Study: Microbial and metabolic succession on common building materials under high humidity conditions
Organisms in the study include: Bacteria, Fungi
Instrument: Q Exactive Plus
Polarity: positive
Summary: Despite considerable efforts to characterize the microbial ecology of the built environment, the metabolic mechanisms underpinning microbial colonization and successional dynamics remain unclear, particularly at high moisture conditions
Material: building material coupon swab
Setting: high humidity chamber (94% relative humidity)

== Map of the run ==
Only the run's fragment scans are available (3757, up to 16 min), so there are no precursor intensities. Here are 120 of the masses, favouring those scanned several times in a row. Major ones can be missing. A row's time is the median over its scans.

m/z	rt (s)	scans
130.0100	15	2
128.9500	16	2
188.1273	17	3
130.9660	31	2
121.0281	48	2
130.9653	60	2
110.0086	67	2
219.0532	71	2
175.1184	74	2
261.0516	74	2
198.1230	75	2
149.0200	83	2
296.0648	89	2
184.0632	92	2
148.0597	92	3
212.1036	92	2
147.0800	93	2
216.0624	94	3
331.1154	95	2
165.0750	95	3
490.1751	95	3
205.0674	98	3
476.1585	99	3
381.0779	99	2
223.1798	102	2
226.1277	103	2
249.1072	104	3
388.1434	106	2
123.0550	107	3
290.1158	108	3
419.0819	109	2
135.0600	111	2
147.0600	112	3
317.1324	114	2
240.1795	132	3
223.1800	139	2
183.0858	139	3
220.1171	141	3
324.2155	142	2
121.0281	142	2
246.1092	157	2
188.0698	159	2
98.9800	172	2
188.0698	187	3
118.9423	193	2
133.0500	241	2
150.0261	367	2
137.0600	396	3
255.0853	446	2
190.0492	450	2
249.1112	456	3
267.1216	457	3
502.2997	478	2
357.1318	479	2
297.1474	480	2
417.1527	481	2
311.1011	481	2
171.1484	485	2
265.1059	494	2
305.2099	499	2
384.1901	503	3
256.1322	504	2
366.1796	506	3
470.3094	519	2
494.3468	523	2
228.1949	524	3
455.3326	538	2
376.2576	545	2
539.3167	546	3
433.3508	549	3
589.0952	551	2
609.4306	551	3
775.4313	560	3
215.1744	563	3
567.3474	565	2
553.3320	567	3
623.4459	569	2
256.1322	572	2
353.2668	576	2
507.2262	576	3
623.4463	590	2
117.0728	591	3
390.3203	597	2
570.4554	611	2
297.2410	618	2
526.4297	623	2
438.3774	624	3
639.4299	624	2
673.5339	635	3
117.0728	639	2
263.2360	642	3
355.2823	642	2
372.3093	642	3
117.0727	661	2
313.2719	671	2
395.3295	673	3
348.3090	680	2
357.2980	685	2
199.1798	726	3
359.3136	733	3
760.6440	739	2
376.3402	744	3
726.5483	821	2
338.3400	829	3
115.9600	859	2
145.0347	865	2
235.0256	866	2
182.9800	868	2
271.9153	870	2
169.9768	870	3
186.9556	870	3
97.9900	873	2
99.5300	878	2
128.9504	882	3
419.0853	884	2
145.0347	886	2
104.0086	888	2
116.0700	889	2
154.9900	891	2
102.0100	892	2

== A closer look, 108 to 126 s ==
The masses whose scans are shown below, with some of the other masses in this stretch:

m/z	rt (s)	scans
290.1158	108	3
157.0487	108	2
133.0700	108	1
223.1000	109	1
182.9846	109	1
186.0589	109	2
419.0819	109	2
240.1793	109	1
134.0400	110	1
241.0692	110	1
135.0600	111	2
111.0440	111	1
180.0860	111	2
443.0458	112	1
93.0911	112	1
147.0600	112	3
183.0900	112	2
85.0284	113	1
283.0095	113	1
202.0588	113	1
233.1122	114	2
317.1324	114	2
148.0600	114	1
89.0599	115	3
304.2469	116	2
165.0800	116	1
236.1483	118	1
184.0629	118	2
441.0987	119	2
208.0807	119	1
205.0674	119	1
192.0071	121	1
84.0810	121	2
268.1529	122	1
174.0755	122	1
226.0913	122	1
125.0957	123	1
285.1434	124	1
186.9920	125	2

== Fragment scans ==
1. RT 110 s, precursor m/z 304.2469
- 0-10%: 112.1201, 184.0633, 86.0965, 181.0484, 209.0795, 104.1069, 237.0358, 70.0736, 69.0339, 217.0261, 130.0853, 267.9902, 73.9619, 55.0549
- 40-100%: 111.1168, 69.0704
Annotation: Tentatively 2,2,4-Trimethyl-1,3-pentadienol diisobutyrate, CC(C)C(=O)OCC(C)(C)C(OC(=O)C(C)C)C(C)C (C16H30O4, [M+NH4]+). Class: Carboxylic acids and derivatives.
Annotated peaks:
m/z 111.1168 C8H15+
m/z 69.0704 C5H9+
Structure candidates for C16H30O4 [M+NH4]+, most likely first:
2,2,4-Trimethyl-1,3-pentadienol diisobutyrate, CC(C)C(=O)OCC(C)(C)C(OC(=O)C(C)C)C(C)C (64%)
(3-butanoyloxy-2,2,4-trimethylpentyl) butanoate, CCCC(=O)OCC(C)(C)C(OC(=O)CCC)C(C)C (4%)
something else (32%)

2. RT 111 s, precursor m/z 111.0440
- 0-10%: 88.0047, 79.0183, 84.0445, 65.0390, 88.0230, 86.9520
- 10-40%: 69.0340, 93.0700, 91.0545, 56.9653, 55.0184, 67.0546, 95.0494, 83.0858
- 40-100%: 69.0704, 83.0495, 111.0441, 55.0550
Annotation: Likely formula C6H6O2 ([M+H]+, ion C6H7O2+).
Annotated peaks:
m/z 111.0441 C6H7O2+ (precursor)
m/z 83.0495 C5H7O+ loss of CO
m/z 79.0183 C5H3O+ loss of CH4O
m/z 69.0340 C4H5O+ loss of C2H2O
m/z 67.0546 C5H7+ loss of CO2
m/z 55.0550 C4H7+ loss of C2O2
m/z 55.0184 C3H3O+ loss of C3H4O

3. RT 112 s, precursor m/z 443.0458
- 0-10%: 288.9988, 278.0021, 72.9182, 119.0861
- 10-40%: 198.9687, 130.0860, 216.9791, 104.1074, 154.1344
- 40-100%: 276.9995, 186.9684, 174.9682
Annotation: Small ions: 119.0861 C9H11+, 104.1074 C5H14NO+.

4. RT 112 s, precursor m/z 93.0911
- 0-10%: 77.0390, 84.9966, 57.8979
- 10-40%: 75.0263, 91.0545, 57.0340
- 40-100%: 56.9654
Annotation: Unknown.

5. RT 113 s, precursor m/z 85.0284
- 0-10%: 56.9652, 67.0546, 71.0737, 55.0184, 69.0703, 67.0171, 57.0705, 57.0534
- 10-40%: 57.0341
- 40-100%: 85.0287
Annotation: Composition C4H5O2+; not identified further. A better scan would help confirm this.

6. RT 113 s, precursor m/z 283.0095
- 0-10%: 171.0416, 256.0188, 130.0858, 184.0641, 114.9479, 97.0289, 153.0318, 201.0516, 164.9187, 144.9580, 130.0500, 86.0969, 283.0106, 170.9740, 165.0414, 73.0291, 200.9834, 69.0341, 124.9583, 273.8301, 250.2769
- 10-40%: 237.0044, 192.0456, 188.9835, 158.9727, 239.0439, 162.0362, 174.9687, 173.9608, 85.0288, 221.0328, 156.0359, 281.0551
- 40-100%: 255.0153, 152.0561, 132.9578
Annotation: Reads as inorganic or metal-containing ion. A better scan would help confirm this.

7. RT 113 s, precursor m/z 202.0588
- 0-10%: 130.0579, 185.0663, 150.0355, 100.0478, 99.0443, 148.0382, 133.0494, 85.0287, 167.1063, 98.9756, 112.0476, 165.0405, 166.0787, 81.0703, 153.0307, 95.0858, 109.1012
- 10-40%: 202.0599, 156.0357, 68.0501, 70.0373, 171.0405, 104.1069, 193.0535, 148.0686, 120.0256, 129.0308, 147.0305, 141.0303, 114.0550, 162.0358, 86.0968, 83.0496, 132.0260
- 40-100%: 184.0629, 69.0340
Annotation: Small ions: 99.0443 C5H7O2+, 85.0287 C4H5O2+, 83.0496 C5H7O+, 69.0340 C4H5O+, 68.0501 C4H6N+.

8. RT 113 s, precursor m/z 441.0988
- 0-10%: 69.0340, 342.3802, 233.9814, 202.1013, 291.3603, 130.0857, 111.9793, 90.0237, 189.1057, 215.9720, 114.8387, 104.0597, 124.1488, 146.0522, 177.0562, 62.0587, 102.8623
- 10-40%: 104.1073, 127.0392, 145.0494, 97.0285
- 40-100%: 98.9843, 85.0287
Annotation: Likely formula C12H25O15P ([M+H]+, ion C12H26O15P+).
Annotated peaks:
m/z 145.0494 C6H9O4+
m/z 127.0392 C6H7O3+
m/z 98.9843 H4O4P+
m/z 97.0285 C5H5O2+
m/z 85.0287 C4H5O2+
m/z 69.0340 C4H5O+

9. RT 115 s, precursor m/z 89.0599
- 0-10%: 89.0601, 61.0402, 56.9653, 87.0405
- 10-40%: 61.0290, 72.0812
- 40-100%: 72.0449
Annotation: Composition C4H9O2+; not identified further. A better scan would help confirm this. Some main peaks are unassigned, so the spectrum may be mixed.

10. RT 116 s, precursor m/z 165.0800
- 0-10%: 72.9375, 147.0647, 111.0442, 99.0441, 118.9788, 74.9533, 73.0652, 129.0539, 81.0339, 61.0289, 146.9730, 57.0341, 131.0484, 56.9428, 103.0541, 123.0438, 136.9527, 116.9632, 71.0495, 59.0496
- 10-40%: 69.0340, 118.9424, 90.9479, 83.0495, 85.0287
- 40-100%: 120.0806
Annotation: Small ions: 120.0806 C8H10N+, 111.0442 C6H7O2+, 99.0441 C5H7O2+.

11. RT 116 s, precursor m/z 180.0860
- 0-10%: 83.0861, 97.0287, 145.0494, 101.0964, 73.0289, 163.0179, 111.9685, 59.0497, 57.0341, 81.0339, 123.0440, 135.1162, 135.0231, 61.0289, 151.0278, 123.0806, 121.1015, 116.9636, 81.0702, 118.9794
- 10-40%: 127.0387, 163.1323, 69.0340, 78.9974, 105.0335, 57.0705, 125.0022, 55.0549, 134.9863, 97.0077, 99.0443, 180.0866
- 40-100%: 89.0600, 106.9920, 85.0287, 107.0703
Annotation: Likely formula C6H10O5 ([M+NH4]+, ion C6H14NO5+).
Annotated peaks:
m/z 180.0866 C6H14NO5+ (precursor)
m/z 145.0494 C6H9O4+ loss of H2O + NH3
m/z 127.0387 C6H7O3+ loss of 2 H2O + NH3
m/z 107.0703 C4H11O3+ loss of C2H3NO2
m/z 99.0443 C5H7O2+
m/z 97.0287 C5H5O2+
m/z 89.0600 C4H9O2+ loss of C2H5NO3
m/z 85.0287 C4H5O2+
m/z 73.0289 C3H5O2+
m/z 69.0340 C4H5O+
m/z 59.0497 C3H7O+
m/z 57.0705 C4H9+
m/z 55.0549 C4H7+
Structure candidates for C6H10O5 [M+NH4]+, most likely first:
1,6-anhydro-b-glucose, OC1C2COC(O2)C(O)C1O (40%)
3,6-anhydro-galactose, OC1OC2COC(C1O)C2O (9%)
conduritol b epoxide, OC1C(O)C(O)C2OC2C1O (4%)
1,5-Anhydro-fructose, O=C1COC(CO)C(O)C1O (3%)
something else (44%)

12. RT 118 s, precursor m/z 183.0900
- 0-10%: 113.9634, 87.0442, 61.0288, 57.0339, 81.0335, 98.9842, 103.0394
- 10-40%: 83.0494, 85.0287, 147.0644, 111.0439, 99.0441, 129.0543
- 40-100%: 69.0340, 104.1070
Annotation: Small ions: 104.1070 C5H14NO+, 61.0288 C2H5O2+.

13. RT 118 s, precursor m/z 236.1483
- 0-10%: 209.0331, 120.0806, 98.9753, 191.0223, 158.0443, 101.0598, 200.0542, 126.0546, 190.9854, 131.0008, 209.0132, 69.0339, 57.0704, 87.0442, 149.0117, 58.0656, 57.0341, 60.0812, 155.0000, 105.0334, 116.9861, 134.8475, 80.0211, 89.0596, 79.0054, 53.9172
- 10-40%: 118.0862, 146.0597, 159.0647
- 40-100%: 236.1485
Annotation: Likely formula C10H22NO5 ([M]+, ion C10H22NO5+).
Annotated peaks:
m/z 236.1485 C10H22NO5+ (precursor)
m/z 159.0647 C7H11O4+
m/z 126.0546 C6H8NO2+
m/z 120.0806 C8H10N+
m/z 118.0862 C5H12NO2+
m/z 105.0334 C7H5O+
m/z 101.0598 C5H9O2+
m/z 87.0442 C4H7O2+
m/z 69.0339 C4H5O+
m/z 60.0812 C3H10N+
m/z 58.0656 C3H8N+
m/z 57.0704 C4H9+
m/z 57.0341 C3H5O+
Structure candidates for C10H22NO5 [M]+, most likely first:
C[N+](C)(C)CC(=O)OCC(CO)(CO)CO (in silico) (20%)
something else (80%)

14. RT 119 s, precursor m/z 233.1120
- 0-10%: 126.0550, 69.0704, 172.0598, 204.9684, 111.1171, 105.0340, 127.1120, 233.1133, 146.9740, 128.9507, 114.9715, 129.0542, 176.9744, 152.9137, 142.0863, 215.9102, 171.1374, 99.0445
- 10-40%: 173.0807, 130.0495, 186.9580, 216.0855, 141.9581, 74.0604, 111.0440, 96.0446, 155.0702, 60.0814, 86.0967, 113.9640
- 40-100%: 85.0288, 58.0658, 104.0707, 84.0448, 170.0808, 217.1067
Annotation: Composition C9H17N2O5+; not identified further. Class: Carboxylic acids and derivatives.
Annotated peaks:
m/z 233.1133 C9H17N2O5+ (precursor)
m/z 216.0855 C9H14NO5+ loss of NH3
m/z 173.0807 C8H13O4+ loss of CH4N2O
m/z 172.0598 C7H10NO4+ loss of C2H7NO
m/z 170.0808 C8H12NO3+ loss of CH5NO2
m/z 155.0702 C8H11O3+ loss of CH6N2O2
m/z 130.0495 C5H8NO3+
m/z 129.0542 C6H9O3+
m/z 127.1120 C8H15O+
m/z 126.0550 C6H8NO2+
m/z 111.1171 C8H15+
m/z 111.0440 C6H7O2+
m/z 105.0340 C7H5O+
m/z 104.0707 C4H10NO2+
m/z 96.0446 C5H6NO+
m/z 86.0967 C5H12N+
m/z 85.0288 C4H5O2+
m/z 84.0448 C4H6NO+
m/z 74.0604 C3H8NO+
m/z 69.0704 C5H9+
m/z 60.0814 C3H10N+
m/z 58.0658 C3H8N+
Structure candidates for C9H16N2O5 [M+H]+, most likely first:
gamma-Glutamyl-2-aminobutyric acid, CCC(NC(=O)CCC(N)C(=O)O)C(=O)O (10%)
something else (90%)

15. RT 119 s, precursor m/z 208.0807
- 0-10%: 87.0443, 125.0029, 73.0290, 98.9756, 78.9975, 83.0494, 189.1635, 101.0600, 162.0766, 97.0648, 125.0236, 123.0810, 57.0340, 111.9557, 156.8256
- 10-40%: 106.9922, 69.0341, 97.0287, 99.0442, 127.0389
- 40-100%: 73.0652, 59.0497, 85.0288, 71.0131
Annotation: Composition C7H14NO6+; not identified further.
Annotated peaks:
m/z 162.0766 C6H12NO4+ loss of CH2O2
m/z 127.0389 C6H7O3+
m/z 125.0236 C6H5O3+
m/z 101.0600 C5H9O2+
m/z 99.0442 C5H7O2+
m/z 97.0648 C6H9O+
m/z 97.0287 C5H5O2+
m/z 87.0443 C4H7O2+
m/z 85.0288 C4H5O2+
m/z 83.0494 C5H7O+
m/z 73.0652 C4H9O+
m/z 73.0290 C3H5O2+
m/z 71.0131 C3H3O2+
m/z 69.0341 C4H5O+
m/z 59.0497 C3H7O+
m/z 57.0340 C3H5O+

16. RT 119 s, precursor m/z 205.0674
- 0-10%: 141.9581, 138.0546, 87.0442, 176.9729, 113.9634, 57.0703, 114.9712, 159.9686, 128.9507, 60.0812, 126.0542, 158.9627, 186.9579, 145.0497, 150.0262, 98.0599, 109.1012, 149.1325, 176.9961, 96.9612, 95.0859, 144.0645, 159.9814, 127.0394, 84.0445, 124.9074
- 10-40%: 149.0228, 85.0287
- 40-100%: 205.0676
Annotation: Best ion formula, uncertain: C6H14NaO6+.

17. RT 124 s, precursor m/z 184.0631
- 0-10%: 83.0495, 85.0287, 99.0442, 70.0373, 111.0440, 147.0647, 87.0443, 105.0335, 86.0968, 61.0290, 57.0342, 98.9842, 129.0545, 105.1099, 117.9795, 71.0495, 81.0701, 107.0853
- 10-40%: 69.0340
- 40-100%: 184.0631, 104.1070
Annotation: Tentatively choline sulfate, C[N+](C)(C)CCOS(=O)(=O)[O-] (C5H13NO4S, [M+H]+).
Annotated peaks:
m/z 184.0631 C5H14NO4S+ (precursor)
m/z 104.1070 C5H14NO+ loss of SO3
m/z 99.0442 C5H7O2+
m/z 87.0443 C4H7O2+
m/z 85.0287 C4H5O2+
m/z 83.0495 C5H7O+
m/z 69.0340 C4H5O+
Structure candidates for C5H13NO4S [M+H]+, most likely first:
choline sulfate, C[N+](C)(C)CCOS(=O)(=O)[O-] (65%)
something else (35%)

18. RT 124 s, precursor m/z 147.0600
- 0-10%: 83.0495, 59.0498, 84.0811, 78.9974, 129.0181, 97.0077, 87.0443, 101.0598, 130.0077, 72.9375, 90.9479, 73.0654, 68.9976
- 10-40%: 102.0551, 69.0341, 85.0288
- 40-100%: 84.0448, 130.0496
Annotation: Small ions: 84.0811 C5H10N+, 84.0448 C4H6NO+, 83.0495 C5H7O+, 69.0341 C4H5O+, 59.0498 C3H7O+.

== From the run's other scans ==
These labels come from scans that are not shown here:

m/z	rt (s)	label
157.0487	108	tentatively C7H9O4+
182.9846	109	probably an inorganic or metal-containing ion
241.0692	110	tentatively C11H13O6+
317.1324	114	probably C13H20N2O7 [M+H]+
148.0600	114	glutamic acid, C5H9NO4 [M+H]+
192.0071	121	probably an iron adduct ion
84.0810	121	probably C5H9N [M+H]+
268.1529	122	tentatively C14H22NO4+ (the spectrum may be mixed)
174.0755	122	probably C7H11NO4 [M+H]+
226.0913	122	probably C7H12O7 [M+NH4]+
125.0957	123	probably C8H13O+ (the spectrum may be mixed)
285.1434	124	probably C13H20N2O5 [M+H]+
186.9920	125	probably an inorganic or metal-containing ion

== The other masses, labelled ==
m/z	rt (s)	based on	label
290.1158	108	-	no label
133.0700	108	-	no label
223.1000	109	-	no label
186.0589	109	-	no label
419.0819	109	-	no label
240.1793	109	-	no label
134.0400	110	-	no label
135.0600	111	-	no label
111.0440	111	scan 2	probably C6H6O2 [M+H]+
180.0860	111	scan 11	probably C6H10O5 [M+NH4]+
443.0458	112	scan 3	no label
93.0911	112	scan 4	no label
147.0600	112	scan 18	no label
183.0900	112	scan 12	no label
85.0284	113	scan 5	probably C4H5O2+
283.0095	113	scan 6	probably an inorganic or metal-containing ion
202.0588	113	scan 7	no label
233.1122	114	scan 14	C9H17N2O5+
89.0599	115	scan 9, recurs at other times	probably C4H9O2+ (the spectrum may be mixed) (perhaps background, or a peak's tail)
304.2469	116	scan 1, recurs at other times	tentatively 2,2,4-Trimethyl-1,3-pentadienol diisobutyrate, C16H30O4 [M+NH4]+, usually a lab contaminant (perhaps background, or a peak's tail)
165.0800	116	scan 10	no label
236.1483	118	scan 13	probably C10H22NO5 [M]+
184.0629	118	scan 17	tentatively choline sulfate, C5H13NO4S [M+H]+
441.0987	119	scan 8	probably C12H25O15P [M+H]+
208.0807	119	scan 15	C7H14NO6+
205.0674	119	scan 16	tentatively C6H14NaO6+